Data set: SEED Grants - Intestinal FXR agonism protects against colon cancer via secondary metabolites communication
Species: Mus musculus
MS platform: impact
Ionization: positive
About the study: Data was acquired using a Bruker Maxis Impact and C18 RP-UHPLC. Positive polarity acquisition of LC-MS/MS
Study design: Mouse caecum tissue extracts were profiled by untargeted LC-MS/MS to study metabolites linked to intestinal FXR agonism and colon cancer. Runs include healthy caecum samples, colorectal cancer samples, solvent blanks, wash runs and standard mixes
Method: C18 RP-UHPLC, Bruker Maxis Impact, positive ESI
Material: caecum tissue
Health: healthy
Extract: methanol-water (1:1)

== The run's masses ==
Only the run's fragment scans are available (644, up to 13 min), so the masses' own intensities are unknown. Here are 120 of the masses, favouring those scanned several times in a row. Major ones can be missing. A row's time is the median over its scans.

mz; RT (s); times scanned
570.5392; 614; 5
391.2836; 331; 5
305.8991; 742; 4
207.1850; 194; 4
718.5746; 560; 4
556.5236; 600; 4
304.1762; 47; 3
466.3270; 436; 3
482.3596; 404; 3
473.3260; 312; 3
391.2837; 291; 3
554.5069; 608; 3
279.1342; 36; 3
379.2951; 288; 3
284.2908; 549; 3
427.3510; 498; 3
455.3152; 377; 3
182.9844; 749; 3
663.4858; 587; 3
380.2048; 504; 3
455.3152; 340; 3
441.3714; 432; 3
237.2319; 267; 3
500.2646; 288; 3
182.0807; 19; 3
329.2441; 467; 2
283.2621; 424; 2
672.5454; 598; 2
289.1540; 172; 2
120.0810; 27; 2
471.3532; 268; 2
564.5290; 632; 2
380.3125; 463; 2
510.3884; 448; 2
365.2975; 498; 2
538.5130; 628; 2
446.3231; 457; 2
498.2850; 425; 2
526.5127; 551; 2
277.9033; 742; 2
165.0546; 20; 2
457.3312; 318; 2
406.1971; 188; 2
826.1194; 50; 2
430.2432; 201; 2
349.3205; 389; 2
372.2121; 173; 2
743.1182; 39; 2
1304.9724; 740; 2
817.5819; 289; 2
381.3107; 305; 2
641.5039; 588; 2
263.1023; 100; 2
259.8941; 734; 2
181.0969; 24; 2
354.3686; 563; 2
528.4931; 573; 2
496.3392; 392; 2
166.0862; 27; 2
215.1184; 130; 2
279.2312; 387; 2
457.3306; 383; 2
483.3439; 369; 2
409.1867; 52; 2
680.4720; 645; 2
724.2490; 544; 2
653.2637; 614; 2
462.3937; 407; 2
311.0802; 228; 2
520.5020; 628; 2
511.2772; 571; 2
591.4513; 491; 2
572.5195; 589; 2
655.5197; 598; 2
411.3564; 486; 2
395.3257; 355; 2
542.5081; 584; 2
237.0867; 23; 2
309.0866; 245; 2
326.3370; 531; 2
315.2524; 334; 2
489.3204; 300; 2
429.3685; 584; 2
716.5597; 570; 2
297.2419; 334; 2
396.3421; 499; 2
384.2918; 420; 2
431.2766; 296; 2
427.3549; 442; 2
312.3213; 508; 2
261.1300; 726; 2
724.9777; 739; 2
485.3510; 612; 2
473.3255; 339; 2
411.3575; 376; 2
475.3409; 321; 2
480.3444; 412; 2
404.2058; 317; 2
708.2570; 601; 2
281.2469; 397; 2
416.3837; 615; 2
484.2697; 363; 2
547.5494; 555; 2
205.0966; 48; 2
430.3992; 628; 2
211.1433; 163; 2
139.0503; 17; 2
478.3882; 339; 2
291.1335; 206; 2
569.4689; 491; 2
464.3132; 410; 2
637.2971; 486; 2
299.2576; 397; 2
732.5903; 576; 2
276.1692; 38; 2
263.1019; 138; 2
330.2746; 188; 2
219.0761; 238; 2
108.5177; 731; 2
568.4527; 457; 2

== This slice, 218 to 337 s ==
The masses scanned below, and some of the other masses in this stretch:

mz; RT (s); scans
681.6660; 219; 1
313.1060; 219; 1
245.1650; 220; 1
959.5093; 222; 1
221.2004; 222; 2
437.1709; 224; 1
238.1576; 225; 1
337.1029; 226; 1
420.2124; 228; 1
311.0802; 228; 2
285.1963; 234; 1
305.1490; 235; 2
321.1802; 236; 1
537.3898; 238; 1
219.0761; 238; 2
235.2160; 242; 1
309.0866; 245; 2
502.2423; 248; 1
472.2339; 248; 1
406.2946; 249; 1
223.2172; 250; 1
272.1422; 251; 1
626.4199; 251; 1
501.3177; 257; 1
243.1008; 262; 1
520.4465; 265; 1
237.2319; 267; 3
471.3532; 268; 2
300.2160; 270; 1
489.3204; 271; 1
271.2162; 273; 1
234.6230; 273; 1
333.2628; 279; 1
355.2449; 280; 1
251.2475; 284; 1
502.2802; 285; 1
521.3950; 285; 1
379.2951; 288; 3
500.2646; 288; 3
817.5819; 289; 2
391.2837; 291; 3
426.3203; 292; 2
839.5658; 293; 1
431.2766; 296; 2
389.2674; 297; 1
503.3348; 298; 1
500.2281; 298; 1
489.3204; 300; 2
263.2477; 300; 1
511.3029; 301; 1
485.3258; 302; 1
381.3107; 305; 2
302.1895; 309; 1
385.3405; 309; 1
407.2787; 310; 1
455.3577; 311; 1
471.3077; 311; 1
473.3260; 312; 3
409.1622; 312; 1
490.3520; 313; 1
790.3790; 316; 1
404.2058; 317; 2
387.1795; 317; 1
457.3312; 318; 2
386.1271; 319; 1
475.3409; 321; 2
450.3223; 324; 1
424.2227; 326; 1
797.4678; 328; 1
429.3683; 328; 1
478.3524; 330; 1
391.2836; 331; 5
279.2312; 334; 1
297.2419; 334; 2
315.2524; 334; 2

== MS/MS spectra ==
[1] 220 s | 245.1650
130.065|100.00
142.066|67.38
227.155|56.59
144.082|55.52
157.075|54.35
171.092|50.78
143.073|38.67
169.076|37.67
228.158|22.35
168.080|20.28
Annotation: Likely formula C15H20N2O ([M+H]+, ion C15H21N2O+). (p = 0.92).
Peak formulas, by exact mass: 130.065: C9H8N+; 142.066: C10H8N+; 143.073: C10H9N+•; 157.075: C10H9N2+; 168.080: C12H10N+; 171.092: C11H11N2+; 227.155: C15H19N2+

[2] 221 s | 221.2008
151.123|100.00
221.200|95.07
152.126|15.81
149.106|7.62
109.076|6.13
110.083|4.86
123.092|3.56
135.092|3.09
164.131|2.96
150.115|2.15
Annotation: Composition C14H25N2+; not identified further. (p = 0.99).
Peak formulas, by exact mass: 109.076: C6H9N2+; 151.123: C9H15N2+; 221.200: precursor

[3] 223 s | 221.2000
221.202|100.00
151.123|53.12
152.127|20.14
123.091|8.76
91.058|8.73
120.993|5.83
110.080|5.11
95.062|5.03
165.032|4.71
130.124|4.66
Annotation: Composition C14H25N2+; not identified further. A better scan would help confirm this. (p = 0.97).
Peak formulas, by exact mass: 123.091: C7H11N2+; 151.123: C9H15N2+; 221.202: precursor

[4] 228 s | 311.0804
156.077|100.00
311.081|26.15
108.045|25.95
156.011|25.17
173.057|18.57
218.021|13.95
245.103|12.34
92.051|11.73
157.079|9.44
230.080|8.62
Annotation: [M+H]+ of C12H14N4O4S, probably Sulfadimethoxine, COc1cc(NS(=O)(=O)c2ccc(N)cc2)nc(OC)n1. (p = 0.77). Class: Benzene and substituted derivatives.
Peak formulas, by exact mass: 108.045: C6H6NO+; 156.011: C6H6NO2S+ (*S(=O)(=O)c1ccc(N)cc1); 156.077: C6H10N3O2+ (*Nc1cc(OC)nc(OC)n1); 245.103: C12H13N4O2+; 311.081: precursor
Ranked candidates for C12H14N4O4S [M+H]+: Sulfadimethoxine, COc1cc(NS(=O)(=O)c2ccc(N)cc2)nc(OC)n1 (77%); sulphamoprine, COc1cc(OC)nc(NS(=O)(=O)c2ccc(N)cc2)n1 (9%); Sulfadoxine, COc1ncnc(NS(=O)(=O)c2ccc(N)cc2)c1OC (5%); other (9%)

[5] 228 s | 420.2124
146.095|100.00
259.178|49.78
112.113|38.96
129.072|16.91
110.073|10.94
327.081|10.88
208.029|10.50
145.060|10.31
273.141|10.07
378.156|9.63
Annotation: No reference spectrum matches. No confident formula. Low-mass fragments fit 145.060 C5H9N2O3+, 112.113 C7H14N+.

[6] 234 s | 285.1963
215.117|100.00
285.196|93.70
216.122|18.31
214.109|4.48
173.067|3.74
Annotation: Best ion formula, uncertain: C18H25N2O+. (p = 0.52).
Peak formulas, by exact mass: 215.117: C13H15N2O+; 285.196: precursor
Ranked candidates for C18H24N2O [M+H]+: 3-amino-6-(2,5-dimethylphenyl)-1-pentylpyridin-2-one, CCCCCn1c(-c2cc(C)ccc2C)ccc(N)c1=O (15%); 3-amino-6-(2,4-dimethylphenyl)-1-pentylpyridin-2-one, CCCCCn1c(-c2ccc(C)cc2C)ccc(N)c1=O (5%); Cc1ccc(-c2ccc(N)c(=O)n2CCC(C)C)c(C)c1 (5%); Cc1ccc(C)c(-c2ccc(N)c(=O)n2CCC(C)C)c1 (4%); 3-amino-6-(3,4-dimethylphenyl)-1-pentylpyridin-2-one, CCCCCn1c(-c2ccc(C)c(C)c2)ccc(N)c1=O (3%); other (68%)

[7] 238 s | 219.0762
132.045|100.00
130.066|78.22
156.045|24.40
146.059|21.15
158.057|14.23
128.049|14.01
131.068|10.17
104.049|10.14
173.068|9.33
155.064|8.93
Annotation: Likely formula C11H10N2O3 ([M+H]+, ion C11H11N2O3+). (p = 0.90).
Peak formulas, by exact mass: 104.049: C7H6N+; 128.049: C9H6N+; 130.066: C9H8N+; 132.045: C8H6NO+; 156.045: C10H6NO+

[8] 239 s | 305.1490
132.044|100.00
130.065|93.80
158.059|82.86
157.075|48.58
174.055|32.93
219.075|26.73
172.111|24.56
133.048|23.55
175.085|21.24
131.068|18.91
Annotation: Likely formula C16H20N2O4 ([M+H]+, ion C16H21N2O4+). (p = 0.89).
Peak formulas, by exact mass: 130.065: C9H8N+; 132.044: C8H6NO+; 157.075: C10H9N2+; 158.059: C10H8NO+; 172.111: C12H14N+; 174.055: C10H8NO2+; 219.075: C11H11N2O3+

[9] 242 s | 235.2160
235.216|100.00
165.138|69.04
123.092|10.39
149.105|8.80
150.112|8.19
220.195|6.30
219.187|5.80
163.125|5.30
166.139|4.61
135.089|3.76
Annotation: Likely formula C15H26N2 ([M+H]+, ion C15H27N2+). (p = 0.75).
Peak formulas, by exact mass: 123.092: C7H11N2+; 165.138: C10H17N2+; 235.216: precursor

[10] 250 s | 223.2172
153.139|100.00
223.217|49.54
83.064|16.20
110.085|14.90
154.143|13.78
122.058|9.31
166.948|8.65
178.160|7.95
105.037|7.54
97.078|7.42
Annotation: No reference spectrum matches. No confident formula. Low-mass fragments fit 153.139 C9H17N2+.

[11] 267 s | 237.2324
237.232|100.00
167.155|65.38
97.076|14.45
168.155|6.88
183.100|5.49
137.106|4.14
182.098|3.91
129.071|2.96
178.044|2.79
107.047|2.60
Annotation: Best ion formula, uncertain: C15H29N2+. This spectrum alone may not be enough to confirm it. (p = 0.74).
Peak formulas, by exact mass: 97.076: C5H9N2+; 167.155: C10H19N2+; 237.232: precursor

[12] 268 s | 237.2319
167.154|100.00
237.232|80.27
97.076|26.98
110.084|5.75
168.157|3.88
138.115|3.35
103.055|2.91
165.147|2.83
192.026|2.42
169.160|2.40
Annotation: Composition C15H29N2+; not identified further. (p = 0.99).
Peak formulas, by exact mass: 97.076: C5H9N2+; 167.154: C10H19N2+; 237.232: precursor

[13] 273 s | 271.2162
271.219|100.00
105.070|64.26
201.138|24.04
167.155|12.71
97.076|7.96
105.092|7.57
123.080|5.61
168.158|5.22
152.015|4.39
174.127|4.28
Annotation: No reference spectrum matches. Formula candidates: C18H27N2+ 0.51. Top candidate: [M+H]+ of C18H26N2. If C18H27N2+: assigned ions: 201.138 C13H17N2+, 174.127 C12H16N+, 167.155 C10H19N2+, 105.070 C8H9+, 97.076 C5H9N2+.

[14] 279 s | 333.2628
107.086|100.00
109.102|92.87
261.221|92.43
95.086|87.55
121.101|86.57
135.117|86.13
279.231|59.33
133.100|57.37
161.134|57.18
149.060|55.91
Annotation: Likely formula C18H36O5 ([M+H]+, ion C18H37O5+). (p = 0.94). Class: Fatty Acyls.
Peak formulas, by exact mass: 95.086: C7H11+; 107.086: C8H11+; 121.101: C9H13+; 135.117: C10H15+; 261.221: C18H29O+; 279.231: C18H31O2+

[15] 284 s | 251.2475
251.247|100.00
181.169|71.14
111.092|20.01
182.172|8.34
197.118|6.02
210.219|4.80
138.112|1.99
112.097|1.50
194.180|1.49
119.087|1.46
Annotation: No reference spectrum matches. Formula candidates: C16H31N2+ 0.45. Low-mass fragments fit 111.092 C6H11N2+.

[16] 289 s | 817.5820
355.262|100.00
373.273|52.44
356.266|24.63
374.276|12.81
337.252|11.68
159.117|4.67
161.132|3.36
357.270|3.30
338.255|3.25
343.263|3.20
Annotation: Composition C48H81O10+; not identified further. (p = 1.00). Class: Steroids and steroid derivatives.
Peak formulas, by exact mass: 159.117: C12H15+; 337.252: C24H33O+; 355.262: C24H35O2+; 373.273: C24H37O3+

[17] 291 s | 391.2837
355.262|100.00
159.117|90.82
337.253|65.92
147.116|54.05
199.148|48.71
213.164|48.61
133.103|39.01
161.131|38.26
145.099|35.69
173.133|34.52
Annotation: Likely formula C24H38O4 ([M+H]+, ion C24H39O4+). (p = 0.79). Class: Steroids and steroid derivatives.
Peak formulas, by exact mass: 147.116: C11H15+; 159.117: C12H15+; 173.133: C13H17+; 199.148: C15H19+; 213.164: C16H21+; 337.253: C24H33O+; 355.262: C24H35O2+
Ranked candidates: CC(CCC(=O)O)C1CCC2C3CC(=O)C4CC(O)CCC4(C)C3CCC12C as [M+H]+ (16%); 3beta,7beta-Dihydroxychol-5-en-24-oic Acid, CC(CCC(=O)O)C1CCC2C3C(O)C=C4CC(O)CCC4(C)C3CCC12C as [M+H]+ (6%); Muricholic acid, CC(CCC(=O)O)C1CCC2C3C(O)C(O)C4CC(O)CCC4(C)C3CCC12C as [M+H-H2O]+ (4%); 12alpha-hydroxy-3-oxo-5beta-cholan-24-oate, CC(CCC(=O)O)C1CCC2C3CCC4CC(=O)CCC4(C)C3CC(O)C12C as [M+H]+ (4%); other (70%)

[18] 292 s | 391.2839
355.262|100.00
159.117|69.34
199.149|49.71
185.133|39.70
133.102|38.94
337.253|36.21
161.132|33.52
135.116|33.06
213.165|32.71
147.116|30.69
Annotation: Composition C24H39O4+; not identified further. (p = 1.00). Class: Steroids and steroid derivatives.
Peak formulas, by exact mass: 135.116: C10H15+; 147.116: C11H15+; 159.117: C12H15+; 161.132: C12H17+; 185.133: C14H17+; 199.149: C15H19+; 213.165: C16H21+; 337.253: C24H33O+; 355.262: C24H35O2+

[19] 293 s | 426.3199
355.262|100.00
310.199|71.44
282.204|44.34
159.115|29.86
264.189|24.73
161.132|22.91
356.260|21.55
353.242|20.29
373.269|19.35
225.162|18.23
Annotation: Composition C24H44NO5+; not identified further. (p = 0.98). Class: Steroids and steroid derivatives.
Peak formulas, by exact mass: 161.132: C12H17+; 225.162: C17H21+; 282.204: C16H28NO3+; 310.199: C17H28NO4+; 355.262: C24H35O2+; 356.260: C23H34NO2+

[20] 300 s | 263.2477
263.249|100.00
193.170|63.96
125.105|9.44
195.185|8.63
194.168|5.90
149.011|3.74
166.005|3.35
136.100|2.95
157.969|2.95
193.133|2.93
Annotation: Best ion formula, uncertain: C17H31N2+. (p = 0.56).
Peak formulas, by exact mass: 193.170: C12H21N2+; 195.185: C12H23N2+; 263.249: precursor

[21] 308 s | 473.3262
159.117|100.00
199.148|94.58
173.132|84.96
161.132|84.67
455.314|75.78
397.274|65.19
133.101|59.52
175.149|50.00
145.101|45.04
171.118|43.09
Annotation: Composition C29H45O5+; not identified further. (p = 1.00).
Peak formulas, by exact mass: 133.101: C10H13+; 145.101: C11H13+; 159.117: C12H15+; 161.132: C12H17+; 171.118: C13H15+; 173.132: C13H17+; 199.148: C15H19+; 397.274: C26H37O3+; 455.314: C29H43O4+

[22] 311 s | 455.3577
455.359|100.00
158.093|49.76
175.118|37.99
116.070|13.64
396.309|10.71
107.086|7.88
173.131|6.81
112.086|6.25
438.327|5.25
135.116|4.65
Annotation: Likely formula C24H46N4O4 ([M+H]+, ion C24H47N4O4+). (p = 0.77). Class: Carboxylic acids and derivatives.
Peak formulas, by exact mass: 107.086: C8H11+; 112.086: C5H10N3+; 116.070: C5H10NO2+; 135.116: C10H15+; 158.093: C6H12N3O2+; 175.118: C6H15N4O2+; 455.359: precursor

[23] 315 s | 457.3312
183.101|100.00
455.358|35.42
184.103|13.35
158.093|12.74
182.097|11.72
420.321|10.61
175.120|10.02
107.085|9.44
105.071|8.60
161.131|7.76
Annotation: Best ion formula, uncertain: C29H45O4+. (p = 0.89).
Peak formulas, by exact mass: 105.071: C8H9+; 107.085: C8H11+; 183.101: C10H15O3+

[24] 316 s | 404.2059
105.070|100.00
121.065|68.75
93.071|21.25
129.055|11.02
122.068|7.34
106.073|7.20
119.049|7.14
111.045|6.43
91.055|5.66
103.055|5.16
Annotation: Likely formula C22H26O6 ([M+NH4]+, ion C22H30NO6+). (p = 0.95).
Peak formulas, by exact mass: 91.055: C7H7+; 105.070: C8H9+; 111.045: C6H7O2+; 119.049: C8H7O+; 121.065: C8H9O+; 129.055: C6H9O3+
Ranked candidates for C22H26O6 [M+NH4]+: Cc1ccc(C2OC3COC(c4ccc(C)cc4)OC3C(C(O)CO)O2)cc1 (47%); Cc1ccc(C2OCC(C(O)C(O)C3COC(c4ccc(C)cc4)O3)O2)cc1 (9%); Cc1ccccc1C1OC2COC(c3ccccc3C)OC2C(C(O)CO)O1 (4%); Cc1ccc(C2OCC(C3OC(c4ccc(C)cc4)OC3C(O)CO)O2)cc1 (3%); other (37%)

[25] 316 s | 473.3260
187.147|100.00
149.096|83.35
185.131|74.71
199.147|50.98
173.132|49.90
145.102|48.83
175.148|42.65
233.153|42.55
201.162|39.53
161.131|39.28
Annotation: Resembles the [M+H]+ spectrum of a known compound (C=C(C)C1CCC2(C(=O)O)CCC3(C)C(CCC4C5(C)CCC(=O)C(C)(C)C5C(O)CC43C)C12, m/z 471.3469); the precursor differs by +O -CH2. That gives C29H44O5 ([M+H]+). The link is tentative.
Peak formulas, by exact mass: 145.102: C11H13+; 149.096: C10H13O+; 161.131: C12H17+; 173.132: C13H17+; 175.148: C13H19+; 185.131: C14H17+; 187.147: C14H19+; 201.162: C15H21+; 233.153: C15H21O2+

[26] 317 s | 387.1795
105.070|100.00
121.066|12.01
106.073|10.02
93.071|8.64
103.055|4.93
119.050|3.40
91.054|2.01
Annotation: Comes out with scan 24, and together they fit one molecule, C22H26O6, as [M+NH4]+ there and [M+H]+ here. Tentatively Cc1ccc(C2OC3COC(c4ccc(C)cc4)OC3C(C(O)CO)O2)cc1 (C22H26O6, [M+H]+). (p = 0.51).
Peak formulas, by exact mass: 93.071: C7H9+; 105.070: C8H9+
Ranked candidates for C22H26O6 [M+H]+: Cc1ccc(C2OC3COC(c4ccc(C)cc4)OC3C(C(O)CO)O2)cc1 (51%); Cc1ccc(C2OCC(C3OC(c4ccc(C)cc4)OC3C(O)CO)O2)cc1 (5%); Cc1ccc(C2OCC(C(O)C(O)C3COC(c4ccc(C)cc4)O3)O2)cc1 (4%); other (40%)

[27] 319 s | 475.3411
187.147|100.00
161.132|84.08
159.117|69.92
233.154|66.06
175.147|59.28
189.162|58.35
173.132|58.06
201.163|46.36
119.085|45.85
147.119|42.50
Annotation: Likely formula C29H46O5 ([M+H]+, ion C29H47O5+). (p = 0.88). Class: Prenol lipids.
Peak formulas, by exact mass: 119.085: C9H11+; 159.117: C12H15+; 161.132: C12H17+; 173.132: C13H17+; 175.147: C13H19+; 187.147: C14H19+; 201.163: C15H21+; 233.154: C15H21O2+

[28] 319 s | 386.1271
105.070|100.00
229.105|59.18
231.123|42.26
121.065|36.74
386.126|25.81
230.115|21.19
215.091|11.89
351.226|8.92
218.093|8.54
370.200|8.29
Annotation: Likely formula C18H19N5O3S ([M+H]+, ion C18H20N5O3S+). A better scan would help confirm this. (p = 0.92).
Peak formulas, by exact mass: 105.070: C8H9+; 121.065: C8H9O+; 215.091: C11H11N4O+; 229.105: C15H17S+; 230.115: C12H14N4O+•; 231.123: C12H15N4O+; 386.126: precursor

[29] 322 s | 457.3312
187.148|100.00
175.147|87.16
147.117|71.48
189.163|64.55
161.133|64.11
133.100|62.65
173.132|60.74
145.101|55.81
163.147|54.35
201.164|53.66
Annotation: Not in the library, but it fragments like Platanic acid (CC(=O)C1CCC2(C(=O)O)CCC3(C)C(CCC4C5(C)CCC(O)C(C)(C)C5CCC43C)C12) offset by -2.0157 = -H2. Ion C29H45O4+, neutral C29H44O4. The link is tentative.
Peak formulas, by exact mass: 133.100: C10H13+; 145.101: C11H13+; 147.117: C11H15+; 161.133: C12H17+; 163.147: C12H19+; 173.132: C13H17+; 175.147: C13H19+; 187.148: C14H19+; 189.163: C14H21+; 201.164: C15H21+

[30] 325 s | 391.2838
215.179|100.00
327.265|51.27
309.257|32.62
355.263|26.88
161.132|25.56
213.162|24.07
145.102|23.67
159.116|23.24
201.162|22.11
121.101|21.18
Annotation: [M+H]+, C24H38O4, CC(CCC(=O)O)C1CCC2C3CCC4CC(O)CCC4(C)C3CC(=O)C12C, 12-Ketolithocholic acid [level 2] Regioisomers cannot be ruled out by MS2. (Lipids and lipid-like molecules > Steroids and steroid derivatives).
Peak formulas, by exact mass: 121.101: C9H13+; 145.102: C11H13+; 159.116: C12H15+; 161.132: C12H17+; 213.162: C16H21+; 215.179: C16H23+; 309.257: C23H33+; 355.263: C24H35O2+

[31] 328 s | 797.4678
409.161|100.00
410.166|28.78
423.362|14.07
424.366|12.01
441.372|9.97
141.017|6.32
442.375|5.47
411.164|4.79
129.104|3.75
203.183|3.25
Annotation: Composition C42H69O14+; not identified further. A better scan would help confirm this.

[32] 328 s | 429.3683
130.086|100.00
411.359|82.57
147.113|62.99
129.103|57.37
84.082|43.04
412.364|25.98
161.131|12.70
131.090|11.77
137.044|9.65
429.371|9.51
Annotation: Tentatively 6-amino-2-(12-hydroxyoctadecanoylamino)hexanoic acid, CCCCCCC(O)CCCCCCCCCCC(=O)NC(CCCCN)C(=O)O or a related isomer (C24H48N2O4, [M+H]+). (p = 0.52). Class: Carboxylic acids and derivatives. A better scan would help confirm this.
Peak formulas, by exact mass: 130.086: C6H12NO2+; 147.113: C6H15N2O2+; 161.131: C12H17+; 411.359: C24H47N2O3+; 429.371: precursor
Ranked candidates for C24H48N2O4 [M+H]+: 6-amino-2-(12-hydroxyoctadecanoylamino)hexanoic acid, CCCCCCC(O)CCCCCCCCCCC(=O)NC(CCCCN)C(=O)O (23%); CCCCCCC(O)CCCCCCCCCCC(=O)NCCCCC(N)C(=O)O (in silico) (3%); other (74%)

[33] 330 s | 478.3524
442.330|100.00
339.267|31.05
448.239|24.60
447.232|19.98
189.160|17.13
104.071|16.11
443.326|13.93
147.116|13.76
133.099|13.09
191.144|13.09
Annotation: Composition C28H48NO5+; not identified further. Much of the strong signal is not assigned to this ion.

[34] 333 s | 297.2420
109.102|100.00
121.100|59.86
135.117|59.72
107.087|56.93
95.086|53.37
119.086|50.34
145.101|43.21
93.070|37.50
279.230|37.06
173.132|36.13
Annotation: Composition C18H33O3+; not identified further. (p = 1.00).
Peak formulas, by exact mass: 93.070: C7H9+; 95.086: C7H11+; 109.102: C8H13+; 119.086: C9H11+; 121.100: C9H13+; 135.117: C10H15+; 145.101: C11H13+; 279.230: C18H31O2+

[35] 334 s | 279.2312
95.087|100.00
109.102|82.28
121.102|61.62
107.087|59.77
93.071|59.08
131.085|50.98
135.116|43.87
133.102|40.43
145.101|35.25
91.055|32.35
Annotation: Composition C18H31O2+; not identified further. (p = 1.00).
Peak formulas, by exact mass: 91.055: C7H7+; 93.071: C7H9+; 109.102: C8H13+; 121.102: C9H13+; 131.085: C10H11+; 133.102: C10H13+; 135.116: C10H15+; 145.101: C11H13+

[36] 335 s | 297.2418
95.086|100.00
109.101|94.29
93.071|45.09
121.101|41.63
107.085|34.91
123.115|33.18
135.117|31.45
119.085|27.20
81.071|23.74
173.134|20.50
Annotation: Composition C18H33O3+; not identified further. (p = 0.99).
Peak formulas, by exact mass: 95.086: C7H11+; 107.085: C8H11+; 109.101: C8H13+; 119.085: C9H11+; 121.101: C9H13+; 135.117: C10H15+

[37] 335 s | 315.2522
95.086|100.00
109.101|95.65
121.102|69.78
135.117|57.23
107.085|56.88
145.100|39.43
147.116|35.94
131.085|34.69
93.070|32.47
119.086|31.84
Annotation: Likely formula C18H34O4 ([M+H]+, ion C18H35O4+). (p = 0.87).
Peak formulas, by exact mass: 93.070: C7H9+; 95.086: C7H11+; 107.085: C8H11+; 109.101: C8H13+; 119.086: C9H11+; 121.102: C9H13+; 131.085: C10H11+; 135.117: C10H15+; 145.100: C11H13+; 147.116: C11H15+
Ranked candidates for C18H34O4 [M+H]+: 18-hydroxy-(9,10)-epoxy-octadecanoate, O=C(O)CCCCCCCC1OC1CCCCCCCCO (11%); other (89%)

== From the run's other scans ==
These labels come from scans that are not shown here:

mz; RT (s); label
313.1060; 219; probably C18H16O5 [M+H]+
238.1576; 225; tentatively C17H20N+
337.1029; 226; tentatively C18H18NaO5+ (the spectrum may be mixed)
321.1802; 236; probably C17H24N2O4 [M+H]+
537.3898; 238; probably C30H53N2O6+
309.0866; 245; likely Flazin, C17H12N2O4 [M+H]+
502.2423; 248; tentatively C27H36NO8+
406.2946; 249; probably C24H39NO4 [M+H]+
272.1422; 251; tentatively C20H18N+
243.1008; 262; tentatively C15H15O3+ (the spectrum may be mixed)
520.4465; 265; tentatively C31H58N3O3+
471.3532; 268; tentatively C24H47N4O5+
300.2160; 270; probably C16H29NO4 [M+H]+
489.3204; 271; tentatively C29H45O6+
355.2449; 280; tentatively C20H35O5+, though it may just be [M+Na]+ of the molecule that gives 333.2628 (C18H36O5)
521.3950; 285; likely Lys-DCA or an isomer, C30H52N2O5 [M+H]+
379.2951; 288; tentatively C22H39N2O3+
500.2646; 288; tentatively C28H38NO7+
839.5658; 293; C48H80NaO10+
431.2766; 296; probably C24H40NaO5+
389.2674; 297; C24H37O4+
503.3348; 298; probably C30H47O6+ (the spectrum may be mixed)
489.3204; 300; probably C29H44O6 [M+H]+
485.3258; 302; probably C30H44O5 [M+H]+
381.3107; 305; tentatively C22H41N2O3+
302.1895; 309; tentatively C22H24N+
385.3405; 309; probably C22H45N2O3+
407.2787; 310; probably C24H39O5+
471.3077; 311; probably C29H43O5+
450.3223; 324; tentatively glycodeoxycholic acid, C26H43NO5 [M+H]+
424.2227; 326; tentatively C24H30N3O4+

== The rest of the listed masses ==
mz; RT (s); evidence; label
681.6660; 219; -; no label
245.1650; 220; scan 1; probably C15H20N2O [M+H]+
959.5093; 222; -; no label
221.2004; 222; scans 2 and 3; C14H25N2+
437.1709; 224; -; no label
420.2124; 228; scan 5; no label
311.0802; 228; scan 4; likely Sulfadimethoxine, C12H14N4O4S [M+H]+, often an added standard
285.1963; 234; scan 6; tentatively C18H25N2O+
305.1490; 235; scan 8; probably C16H20N2O4 [M+H]+
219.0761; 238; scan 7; probably C11H10N2O3 [M+H]+
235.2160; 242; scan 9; probably C15H26N2 [M+H]+
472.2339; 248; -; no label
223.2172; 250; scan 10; no label
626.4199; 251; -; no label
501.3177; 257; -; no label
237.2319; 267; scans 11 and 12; tentatively C15H29N2+
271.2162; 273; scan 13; no label
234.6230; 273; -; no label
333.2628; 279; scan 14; probably C18H36O5 [M+H]+
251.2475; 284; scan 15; no label
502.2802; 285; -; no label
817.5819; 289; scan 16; C48H81O10+
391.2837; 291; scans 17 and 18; probably C24H38O4 [M+H]+
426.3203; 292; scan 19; C24H44NO5+
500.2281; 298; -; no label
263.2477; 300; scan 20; tentatively C17H31N2+
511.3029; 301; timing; probably [M+Na]+ of the molecule that gives 489.3204 (C29H44O6)
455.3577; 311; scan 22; probably C24H46N4O4 [M+H]+
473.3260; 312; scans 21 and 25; probably C29H44O5 [M+H]+
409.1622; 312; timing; probably [M+Na]+ of the molecule that gives 387.1795 (C22H26O6)
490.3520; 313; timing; probably [M+NH4]+ of the molecule that gives 473.3260 (C29H44O5)
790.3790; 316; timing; probably [2M+NH4]+ of the molecule that gives 387.1795 (C22H26O6)
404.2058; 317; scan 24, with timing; probably [M+NH4]+ of the molecule that gives 387.1795 (C22H26O6)
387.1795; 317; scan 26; tentatively Cc1ccc(C2OC3COC(c4ccc(C)cc4)OC3C(C(O)CO)O2)cc1, C22H26O6 [M+H]+
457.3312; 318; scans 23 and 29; tentatively C29H45O4+
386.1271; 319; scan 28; probably C18H19N5O3S [M+H]+
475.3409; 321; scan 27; probably C29H46O5 [M+H]+
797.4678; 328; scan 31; probably C42H69O14+
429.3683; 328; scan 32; tentatively 6-amino-2-(12-hydroxyoctadecanoylamino)hexanoic acid or an isomer, C24H48N2O4 [M+H]+
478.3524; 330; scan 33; probably C28H48NO5+ (the spectrum may be mixed)
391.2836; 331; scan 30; putatively 12-Ketolithocholic acid, C24H38O4 [M+H]+
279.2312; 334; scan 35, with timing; probably [M+H-2H2O]+ of the molecule that gives 315.2524 (C18H34O4)
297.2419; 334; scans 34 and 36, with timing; probably [M+H-H2O]+ of the molecule that gives 315.2524 (C18H34O4)
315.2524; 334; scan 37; probably C18H34O4 [M+H]+

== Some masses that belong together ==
- At 300 s, 2 masses probably come from one molecule, C29H44O6: 489.3204 [M+H]+ and 511.3029 [M+Na]+.
- At 312 s, 2 masses probably come from one molecule, C29H44O5: 473.3260 [M+H]+ and 490.3520 [M+NH4]+.
- At 317 s, 4 masses probably come from one molecule, tentatively Cc1ccc(C2OC3COC(c4ccc(C)cc4)OC3C(C(O)CO)O2)cc1 (C22H26O6): 387.1795 [M+H]+, 409.1622 [M+Na]+, 404.2058 [M+NH4]+ and 790.3790 [2M+NH4]+.
- At 334 s, 3 masses probably come from one molecule, C18H34O4: 315.2524 [M+H]+, 297.2419 [M+H-H2O]+ and 279.2312 [M+H-2H2O]+.